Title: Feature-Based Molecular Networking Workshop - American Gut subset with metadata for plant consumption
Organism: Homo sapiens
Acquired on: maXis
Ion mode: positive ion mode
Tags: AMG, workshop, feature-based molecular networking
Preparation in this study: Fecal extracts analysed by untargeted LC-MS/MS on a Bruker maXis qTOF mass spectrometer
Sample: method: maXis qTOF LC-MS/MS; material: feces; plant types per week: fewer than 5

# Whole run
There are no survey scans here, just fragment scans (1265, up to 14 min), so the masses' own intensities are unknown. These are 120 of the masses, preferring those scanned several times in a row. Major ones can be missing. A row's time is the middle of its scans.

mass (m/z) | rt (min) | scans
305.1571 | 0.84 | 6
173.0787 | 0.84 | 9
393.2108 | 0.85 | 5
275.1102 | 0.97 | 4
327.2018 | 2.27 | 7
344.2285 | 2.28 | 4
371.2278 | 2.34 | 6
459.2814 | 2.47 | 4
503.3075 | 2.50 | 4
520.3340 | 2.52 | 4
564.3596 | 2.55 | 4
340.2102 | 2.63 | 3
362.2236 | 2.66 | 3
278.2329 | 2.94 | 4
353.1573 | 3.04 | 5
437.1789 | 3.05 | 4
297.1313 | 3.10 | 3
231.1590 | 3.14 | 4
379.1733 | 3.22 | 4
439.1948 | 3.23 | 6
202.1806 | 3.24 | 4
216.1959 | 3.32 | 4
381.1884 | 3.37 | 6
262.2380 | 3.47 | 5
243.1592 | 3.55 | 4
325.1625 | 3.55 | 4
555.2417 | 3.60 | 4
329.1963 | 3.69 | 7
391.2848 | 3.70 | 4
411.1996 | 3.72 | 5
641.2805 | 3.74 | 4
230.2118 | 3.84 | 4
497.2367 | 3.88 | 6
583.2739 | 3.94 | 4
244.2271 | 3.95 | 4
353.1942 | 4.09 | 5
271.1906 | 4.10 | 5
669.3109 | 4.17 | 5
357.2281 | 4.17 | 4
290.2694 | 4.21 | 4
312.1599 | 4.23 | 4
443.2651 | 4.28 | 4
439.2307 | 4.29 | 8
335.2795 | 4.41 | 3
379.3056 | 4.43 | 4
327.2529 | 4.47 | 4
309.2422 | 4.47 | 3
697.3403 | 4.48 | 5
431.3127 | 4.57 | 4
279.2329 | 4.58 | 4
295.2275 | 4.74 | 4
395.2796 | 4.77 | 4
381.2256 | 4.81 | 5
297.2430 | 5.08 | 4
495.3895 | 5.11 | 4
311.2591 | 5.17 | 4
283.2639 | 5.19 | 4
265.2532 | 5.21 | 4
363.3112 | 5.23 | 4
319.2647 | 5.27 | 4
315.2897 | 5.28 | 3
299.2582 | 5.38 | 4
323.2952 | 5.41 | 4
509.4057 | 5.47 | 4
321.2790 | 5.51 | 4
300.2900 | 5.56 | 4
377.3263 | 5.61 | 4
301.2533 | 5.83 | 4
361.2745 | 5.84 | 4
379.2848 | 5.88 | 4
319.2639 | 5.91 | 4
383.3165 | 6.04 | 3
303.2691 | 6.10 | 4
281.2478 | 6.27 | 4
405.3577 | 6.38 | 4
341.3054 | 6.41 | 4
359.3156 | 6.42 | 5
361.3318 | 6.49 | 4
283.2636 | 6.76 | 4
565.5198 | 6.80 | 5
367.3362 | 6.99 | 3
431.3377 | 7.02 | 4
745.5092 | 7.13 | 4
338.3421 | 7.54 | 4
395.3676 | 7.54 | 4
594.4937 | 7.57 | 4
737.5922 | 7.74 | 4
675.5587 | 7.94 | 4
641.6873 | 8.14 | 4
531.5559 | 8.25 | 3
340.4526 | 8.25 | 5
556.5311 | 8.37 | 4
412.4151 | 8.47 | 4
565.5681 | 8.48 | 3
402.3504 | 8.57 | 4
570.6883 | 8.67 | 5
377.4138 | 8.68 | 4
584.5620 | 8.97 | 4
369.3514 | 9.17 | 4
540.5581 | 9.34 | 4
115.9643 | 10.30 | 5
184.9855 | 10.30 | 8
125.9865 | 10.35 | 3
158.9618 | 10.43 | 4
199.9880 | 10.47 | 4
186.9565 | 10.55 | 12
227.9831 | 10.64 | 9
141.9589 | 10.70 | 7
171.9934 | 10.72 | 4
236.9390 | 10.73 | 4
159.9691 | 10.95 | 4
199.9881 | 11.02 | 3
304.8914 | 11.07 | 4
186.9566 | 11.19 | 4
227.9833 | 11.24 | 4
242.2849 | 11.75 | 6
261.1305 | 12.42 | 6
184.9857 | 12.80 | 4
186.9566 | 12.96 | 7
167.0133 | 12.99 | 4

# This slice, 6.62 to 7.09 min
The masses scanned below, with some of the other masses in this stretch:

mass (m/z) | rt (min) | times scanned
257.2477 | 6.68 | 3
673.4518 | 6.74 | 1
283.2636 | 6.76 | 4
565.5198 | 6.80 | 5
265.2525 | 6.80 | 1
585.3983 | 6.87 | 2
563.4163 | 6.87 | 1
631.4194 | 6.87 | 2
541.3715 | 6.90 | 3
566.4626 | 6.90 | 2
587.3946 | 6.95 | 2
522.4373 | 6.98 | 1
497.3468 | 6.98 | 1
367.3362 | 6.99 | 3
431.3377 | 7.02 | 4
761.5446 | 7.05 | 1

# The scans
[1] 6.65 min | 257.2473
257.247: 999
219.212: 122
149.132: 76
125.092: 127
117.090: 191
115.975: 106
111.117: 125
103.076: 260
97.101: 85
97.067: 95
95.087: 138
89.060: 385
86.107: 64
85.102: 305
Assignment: The ion is C16H33O2+. Class: Fatty Acyls.
Assigned peaks: 85.102 = C6H13+; 97.101 = C7H13+; 103.076 = C5H11O2+; 111.117 = C8H15+; 117.090 = C6H13O2+; 257.247 = C16H33O2+ (precursor)

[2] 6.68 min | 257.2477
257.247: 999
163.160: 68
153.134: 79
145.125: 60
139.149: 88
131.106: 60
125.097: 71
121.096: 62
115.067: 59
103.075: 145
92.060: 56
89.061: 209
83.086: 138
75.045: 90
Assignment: The ion is C16H33O2+.

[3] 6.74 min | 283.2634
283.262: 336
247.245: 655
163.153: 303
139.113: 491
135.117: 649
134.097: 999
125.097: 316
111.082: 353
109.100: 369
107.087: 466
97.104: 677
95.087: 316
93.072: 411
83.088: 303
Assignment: The ion is C18H35O2+.

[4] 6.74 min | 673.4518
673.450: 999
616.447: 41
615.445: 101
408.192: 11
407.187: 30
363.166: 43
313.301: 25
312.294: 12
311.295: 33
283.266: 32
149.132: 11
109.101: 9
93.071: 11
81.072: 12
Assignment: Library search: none. No confident formula. Small ions: 93.071 C7H9+.

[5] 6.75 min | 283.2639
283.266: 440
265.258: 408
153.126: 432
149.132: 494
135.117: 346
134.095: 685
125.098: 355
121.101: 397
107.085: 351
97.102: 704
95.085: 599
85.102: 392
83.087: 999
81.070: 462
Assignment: The ion is C18H35O2+. May be an in-source fragment.

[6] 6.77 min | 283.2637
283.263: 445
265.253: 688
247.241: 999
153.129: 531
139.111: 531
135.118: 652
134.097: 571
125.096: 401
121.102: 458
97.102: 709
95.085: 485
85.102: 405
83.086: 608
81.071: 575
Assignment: The ion is C18H35O2+. May be an in-source fragment.
Assigned peaks: 81.071 = C6H9+; 83.086 = C6H11+; 85.102 = C6H13+; 95.085 = C7H11+; 97.102 = C7H13+; 121.102 = C9H13+; 125.096 = C8H13O+; 135.118 = C10H15+; 153.129 = C10H17O+; 247.241 = C18H31+ (loss of 2 H2O); 265.253 = C18H33O+ (loss of H2O); 283.263 = C18H35O2+ (precursor)

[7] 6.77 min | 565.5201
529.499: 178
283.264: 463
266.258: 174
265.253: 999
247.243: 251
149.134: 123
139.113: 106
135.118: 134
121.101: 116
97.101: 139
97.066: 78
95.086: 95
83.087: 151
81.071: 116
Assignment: The ion is C36H69O4+. Class: Fatty Acyls.
Assigned peaks: 81.071 = C6H9+; 83.087 = C6H11+; 95.086 = C7H11+; 97.066 = C6H9O+; 97.101 = C7H13+; 121.101 = C9H13+; 135.118 = C10H15+; 139.113 = C9H15O+; 149.134 = C11H17+; 247.243 = C18H31+; 265.253 = C18H33O+; 283.264 = C18H35O2+; 529.499 = C36H65O2+ (loss of 2 H2O)

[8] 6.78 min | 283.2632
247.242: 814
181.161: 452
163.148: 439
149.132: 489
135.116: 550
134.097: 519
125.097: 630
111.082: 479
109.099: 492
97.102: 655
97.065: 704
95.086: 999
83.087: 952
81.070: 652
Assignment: The ion is C18H35O2+. May be an in-source fragment.
Assigned peaks: 81.070 = C6H9+; 83.087 = C6H11+; 95.086 = C7H11+; 97.065 = C6H9O+; 97.102 = C7H13+; 125.097 = C8H13O+; 135.116 = C10H15+; 149.132 = C11H17+; 247.242 = C18H31+ (loss of 2 H2O)

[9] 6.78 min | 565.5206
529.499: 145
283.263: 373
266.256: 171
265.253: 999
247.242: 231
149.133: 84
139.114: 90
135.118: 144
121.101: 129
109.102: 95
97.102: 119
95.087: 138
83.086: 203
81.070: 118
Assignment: The ion is C36H69O4+. Class: Fatty Acyls.
Assigned peaks: 81.070 = C6H9+; 83.086 = C6H11+; 95.087 = C7H11+; 97.102 = C7H13+; 109.102 = C8H13+; 121.101 = C9H13+; 135.118 = C10H15+; 149.133 = C11H17+; 247.242 = C18H31+; 265.253 = C18H33O+; 283.263 = C18H35O2+; 529.499 = C36H65O2+ (loss of 2 H2O)

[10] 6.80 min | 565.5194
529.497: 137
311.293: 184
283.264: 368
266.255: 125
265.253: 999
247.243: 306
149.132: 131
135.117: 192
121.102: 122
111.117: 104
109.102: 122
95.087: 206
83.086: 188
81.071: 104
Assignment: The ion is C36H69O4+.
Assigned peaks: 81.071 = C6H9+; 83.086 = C6H11+; 95.087 = C7H11+; 109.102 = C8H13+; 111.117 = C8H15+; 121.102 = C9H13+; 135.117 = C10H15+; 149.132 = C11H17+; 247.243 = C18H31+; 265.253 = C18H33O+; 283.264 = C18H35O2+; 311.293 = C20H39O2+; 529.497 = C36H65O2+ (loss of 2 H2O)

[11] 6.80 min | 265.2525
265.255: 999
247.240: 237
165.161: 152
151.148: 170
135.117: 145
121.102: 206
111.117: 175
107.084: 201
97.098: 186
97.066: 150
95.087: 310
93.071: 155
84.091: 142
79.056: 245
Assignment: The ion is C18H33O+. May be an in-source fragment.
Assigned peaks: 79.056 = C6H7+; 93.071 = C7H9+; 95.087 = C7H11+; 97.066 = C6H9O+; 111.117 = C8H15+; 121.102 = C9H13+; 135.117 = C10H15+; 151.148 = C11H19+; 265.255 = C18H33O+ (precursor)

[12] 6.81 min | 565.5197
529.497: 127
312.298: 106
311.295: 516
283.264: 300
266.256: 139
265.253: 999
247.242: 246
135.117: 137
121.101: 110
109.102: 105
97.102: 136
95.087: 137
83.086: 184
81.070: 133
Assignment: The ion is C36H69O4+.
Assigned peaks: 81.070 = C6H9+; 83.086 = C6H11+; 95.087 = C7H11+; 97.102 = C7H13+; 109.102 = C8H13+; 121.101 = C9H13+; 135.117 = C10H15+; 247.242 = C18H31+; 265.253 = C18H33O+; 283.264 = C18H35O2+; 311.295 = C20H39O2+; 529.497 = C36H65O2+ (loss of 2 H2O)

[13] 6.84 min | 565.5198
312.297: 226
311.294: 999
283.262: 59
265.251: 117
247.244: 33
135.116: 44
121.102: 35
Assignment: The ion is C36H69O4+.
Assigned peaks: 135.116 = C10H15+; 283.262 = C18H35O2+; 311.294 = C20H39O2+

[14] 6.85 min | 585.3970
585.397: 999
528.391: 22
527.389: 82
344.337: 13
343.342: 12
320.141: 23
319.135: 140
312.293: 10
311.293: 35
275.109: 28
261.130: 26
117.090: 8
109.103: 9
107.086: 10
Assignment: The ion is C30H58NaO9+.

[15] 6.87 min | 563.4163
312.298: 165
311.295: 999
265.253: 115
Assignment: Tentatively CCCCCCCCCCCCCCCCCC(=O)OCCOCCOCCOCCOCCOCC(=O)O or a related isomer (C30H58O9, [M+H]+). Class: Carboxylic acids and derivatives.
Assigned peaks: 265.253 = C18H33O+; 311.295 = C20H39O2+

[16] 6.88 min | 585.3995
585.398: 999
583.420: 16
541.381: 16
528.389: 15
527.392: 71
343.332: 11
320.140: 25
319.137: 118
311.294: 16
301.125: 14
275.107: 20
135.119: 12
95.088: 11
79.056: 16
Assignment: Elutes with scan 15, and together they fit one molecule, C30H58O9, as [M+H]+ there and [M+Na]+ here. Tentatively CCCCCCCCCCCCCCCCCC(=O)OCCOCCOCCOCCOCCOCC(=O)O or a related isomer (C30H58O9, [M+Na]+). Class: Carboxylic acids and derivatives. A better scan would help confirm this.
Assigned peaks: 311.294 = C20H39O2+; 527.392 = C28H56NaO7+ (loss of C2H2O2); 585.398 = C30H58NaO9+ (precursor)

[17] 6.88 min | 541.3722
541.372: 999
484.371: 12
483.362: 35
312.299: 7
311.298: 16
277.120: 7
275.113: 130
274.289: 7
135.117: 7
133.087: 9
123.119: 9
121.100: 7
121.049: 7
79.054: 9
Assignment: [M+Na]+ of C28H54O8; probably CCCCCCCCCCCCCCCCCC(=O)OCCOCCOCCOCCOCC(=O)O or a near isomer. Class: Carboxylic acids and derivatives.
Assigned peaks: 79.054 = C6H7+; 121.049 = C4H9O4+; 135.117 = C10H15+; 541.372 = C28H54NaO8+ (precursor)

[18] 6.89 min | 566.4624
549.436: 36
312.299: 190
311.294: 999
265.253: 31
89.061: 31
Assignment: [M+NH4]+ of C30H60O8; probably CCCCCCCCCCCCCCCCCC(=O)OCCOCCOCCOCCOCCOCCO or a near isomer. Class: Fatty Acyls.
Assigned peaks: 311.294 = C20H39O2+

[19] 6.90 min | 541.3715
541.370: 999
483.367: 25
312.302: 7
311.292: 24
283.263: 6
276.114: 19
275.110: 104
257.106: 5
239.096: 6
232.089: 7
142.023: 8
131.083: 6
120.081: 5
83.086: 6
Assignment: Tentatively CCCCCCCCCCCCCCCCCC(=O)OCCOCCOCCOCCOCC(=O)O or a related isomer (C28H54O8, [M+Na]+).
Assigned peaks: 83.086 = C6H11+; 275.110 = C10H20NaO7+; 283.263 = C18H35O2+; 541.370 = C28H54NaO8+ (precursor)
Candidates for C28H54O8 [M+Na]+, with the chance of each: CCCCCCCCCCCCCCCCCC(=O)OCCOCCOCCOCCOCC(=O)O, p=0.44; something else, p=0.56

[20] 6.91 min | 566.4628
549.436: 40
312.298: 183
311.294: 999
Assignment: [M+NH4]+ of C30H60O8; probably CCCCCCCCCCCCCCCCCC(=O)OCCOCCOCCOCCOCCOCCO or a near isomer. Class: Fatty Acyls.
Assigned peaks: 311.294 = C20H39O2+

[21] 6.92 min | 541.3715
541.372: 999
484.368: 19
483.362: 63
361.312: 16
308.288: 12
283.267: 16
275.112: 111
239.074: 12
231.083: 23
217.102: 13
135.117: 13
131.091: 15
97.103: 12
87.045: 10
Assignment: Ion formula probably C28H54NaO8+.

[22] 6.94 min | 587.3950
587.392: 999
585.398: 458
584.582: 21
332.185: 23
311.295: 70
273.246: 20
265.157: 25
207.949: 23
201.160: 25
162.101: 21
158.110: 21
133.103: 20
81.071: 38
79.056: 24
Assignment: Elutes with scan 18, and together they fit one molecule, C30H60O8, as [M+NH4]+ there and [M+K]+ here. That would make the ion C30H60KO8+.

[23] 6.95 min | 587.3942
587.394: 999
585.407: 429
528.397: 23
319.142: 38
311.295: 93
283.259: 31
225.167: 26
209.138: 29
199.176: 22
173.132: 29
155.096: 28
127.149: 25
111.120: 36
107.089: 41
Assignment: Comes out with scan 18, and the two masses fit one molecule, C30H60O8, as [M+NH4]+ there and [M+K]+ here. That would make the ion C30H60KO8+.

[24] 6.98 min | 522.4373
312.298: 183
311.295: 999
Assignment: The ion is C28H60NO7+. Much of the strong signal is not assigned to this ion.

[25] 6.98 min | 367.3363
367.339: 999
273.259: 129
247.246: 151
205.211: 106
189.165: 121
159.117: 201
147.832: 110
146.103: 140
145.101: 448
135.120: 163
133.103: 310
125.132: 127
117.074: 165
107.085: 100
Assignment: Ion formula probably C27H43+.

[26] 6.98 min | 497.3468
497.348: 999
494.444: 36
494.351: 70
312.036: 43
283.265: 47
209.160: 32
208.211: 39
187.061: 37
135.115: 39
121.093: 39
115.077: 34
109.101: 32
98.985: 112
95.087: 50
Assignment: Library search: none. No confident formula. Small ions: 115.077 C6H11O2+, 109.101 C8H13+.

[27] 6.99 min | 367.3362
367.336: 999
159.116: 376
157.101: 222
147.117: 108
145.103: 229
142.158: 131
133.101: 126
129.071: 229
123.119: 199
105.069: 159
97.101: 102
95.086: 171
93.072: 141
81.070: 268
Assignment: The ion is C27H43+.

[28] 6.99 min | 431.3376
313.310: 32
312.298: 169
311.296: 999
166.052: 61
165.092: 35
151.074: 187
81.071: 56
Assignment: Tentatively Sorbitan stearate, CCCCCCCCCCCCCCCCCC(=O)OCC(O)C1OCC(O)C1O or a related isomer (C24H46O6, [M+H]+).
Assigned peaks: 81.071 = C6H9+; 311.296 = C20H39O2+

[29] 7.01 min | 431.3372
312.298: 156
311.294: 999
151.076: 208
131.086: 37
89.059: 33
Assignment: Tentatively Sorbitan stearate, CCCCCCCCCCCCCCCCCC(=O)OCC(O)C1OCC(O)C1O or a related isomer (C24H46O6, [M+H]+).
Assigned peaks: 151.076 = C9H11O2+; 311.294 = C20H39O2+

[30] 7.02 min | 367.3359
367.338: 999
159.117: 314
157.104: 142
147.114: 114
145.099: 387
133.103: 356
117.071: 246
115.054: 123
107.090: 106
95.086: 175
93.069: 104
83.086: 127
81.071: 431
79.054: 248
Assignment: Tentatively cholest-5-ene-3beta,24-diol, CC(C)C(O)CCC(C)C1CCC2C3CC=C4CC(O)CCC4(C)C3CCC12C or a related isomer (C27H46O2, [M+H-2H2O]+).

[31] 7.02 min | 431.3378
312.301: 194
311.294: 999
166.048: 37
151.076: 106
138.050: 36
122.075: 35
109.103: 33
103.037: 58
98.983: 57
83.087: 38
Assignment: Tentatively Sorbitan stearate, CCCCCCCCCCCCCCCCCC(=O)OCC(O)C1OCC(O)C1O or a related isomer (C24H46O6, [M+H]+).
Assigned peaks: 151.076 = C9H11O2+; 311.294 = C20H39O2+

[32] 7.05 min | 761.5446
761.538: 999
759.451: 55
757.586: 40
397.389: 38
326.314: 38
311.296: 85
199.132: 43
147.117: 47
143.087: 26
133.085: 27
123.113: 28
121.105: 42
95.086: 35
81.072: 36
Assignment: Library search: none. No confident formula. Small ions: 147.117 C11H15+, 95.086 C7H11+.

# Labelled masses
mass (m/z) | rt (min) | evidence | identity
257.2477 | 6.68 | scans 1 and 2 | C16H33O2+
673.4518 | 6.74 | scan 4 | unassigned
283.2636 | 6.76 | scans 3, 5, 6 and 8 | probably C18H35O2+
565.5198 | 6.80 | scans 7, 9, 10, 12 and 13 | C36H69O4+
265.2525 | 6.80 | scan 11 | C18H33O+
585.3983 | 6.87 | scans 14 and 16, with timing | probably [M+Na]+ of the molecule that gives 563.4163 (C30H58O9), usually a lab contaminant
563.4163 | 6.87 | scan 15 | tentatively CCCCCCCCCCCCCCCCCC(=O)OCCOCCOCCOCCOCCOCC(=O)O or an isomer, C30H58O9 [M+H]+, usually a lab contaminant
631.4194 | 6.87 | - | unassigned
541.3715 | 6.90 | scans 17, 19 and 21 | likely CCCCCCCCCCCCCCCCCC(=O)OCCOCCOCCOCCOCC(=O)O or an isomer, C28H54O8 [M+Na]+, usually a lab contaminant
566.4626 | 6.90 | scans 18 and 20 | likely CCCCCCCCCCCCCCCCCC(=O)OCCOCCOCCOCCOCCOCCO or an isomer, C30H60O8 [M+NH4]+, usually a lab contaminant
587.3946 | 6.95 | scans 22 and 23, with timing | probably [M+K]+ of the molecule that gives 566.4626 (likely CCCCCCCCCCCCCCCCCC(=O)OCCOCCOCCOCCOCCOCCO or an isomer), usually a lab contaminant
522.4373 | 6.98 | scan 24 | probably C28H60NO7+ (the spectrum may be mixed)
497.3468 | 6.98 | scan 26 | unassigned
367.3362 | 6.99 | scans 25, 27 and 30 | tentatively cholest-5-ene-3beta,24-diol or an isomer, C27H46O2 [M+H-2H2O]+
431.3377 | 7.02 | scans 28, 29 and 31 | tentatively Sorbitan stearate or an isomer, C24H46O6 [M+H]+, usually a lab contaminant
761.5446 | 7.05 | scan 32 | unassigned

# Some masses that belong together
- At 6.87 min, 2 masses probably come from one molecule, tentatively CCCCCCCCCCCCCCCCCC(=O)OCCOCCOCCOCCOCCOCC(=O)O or an isomer (C30H58O9), usually a lab contaminant: 563.4163 [M+H]+ and 585.3983 [M+Na]+.
- At 6.90 min, 2 masses probably come from one molecule, likely CCCCCCCCCCCCCCCCCC(=O)OCCOCCOCCOCCOCCOCCO or an isomer (C30H60O8), usually a lab contaminant: 566.4626 [M+NH4]+ and 587.3946 [M+K]+.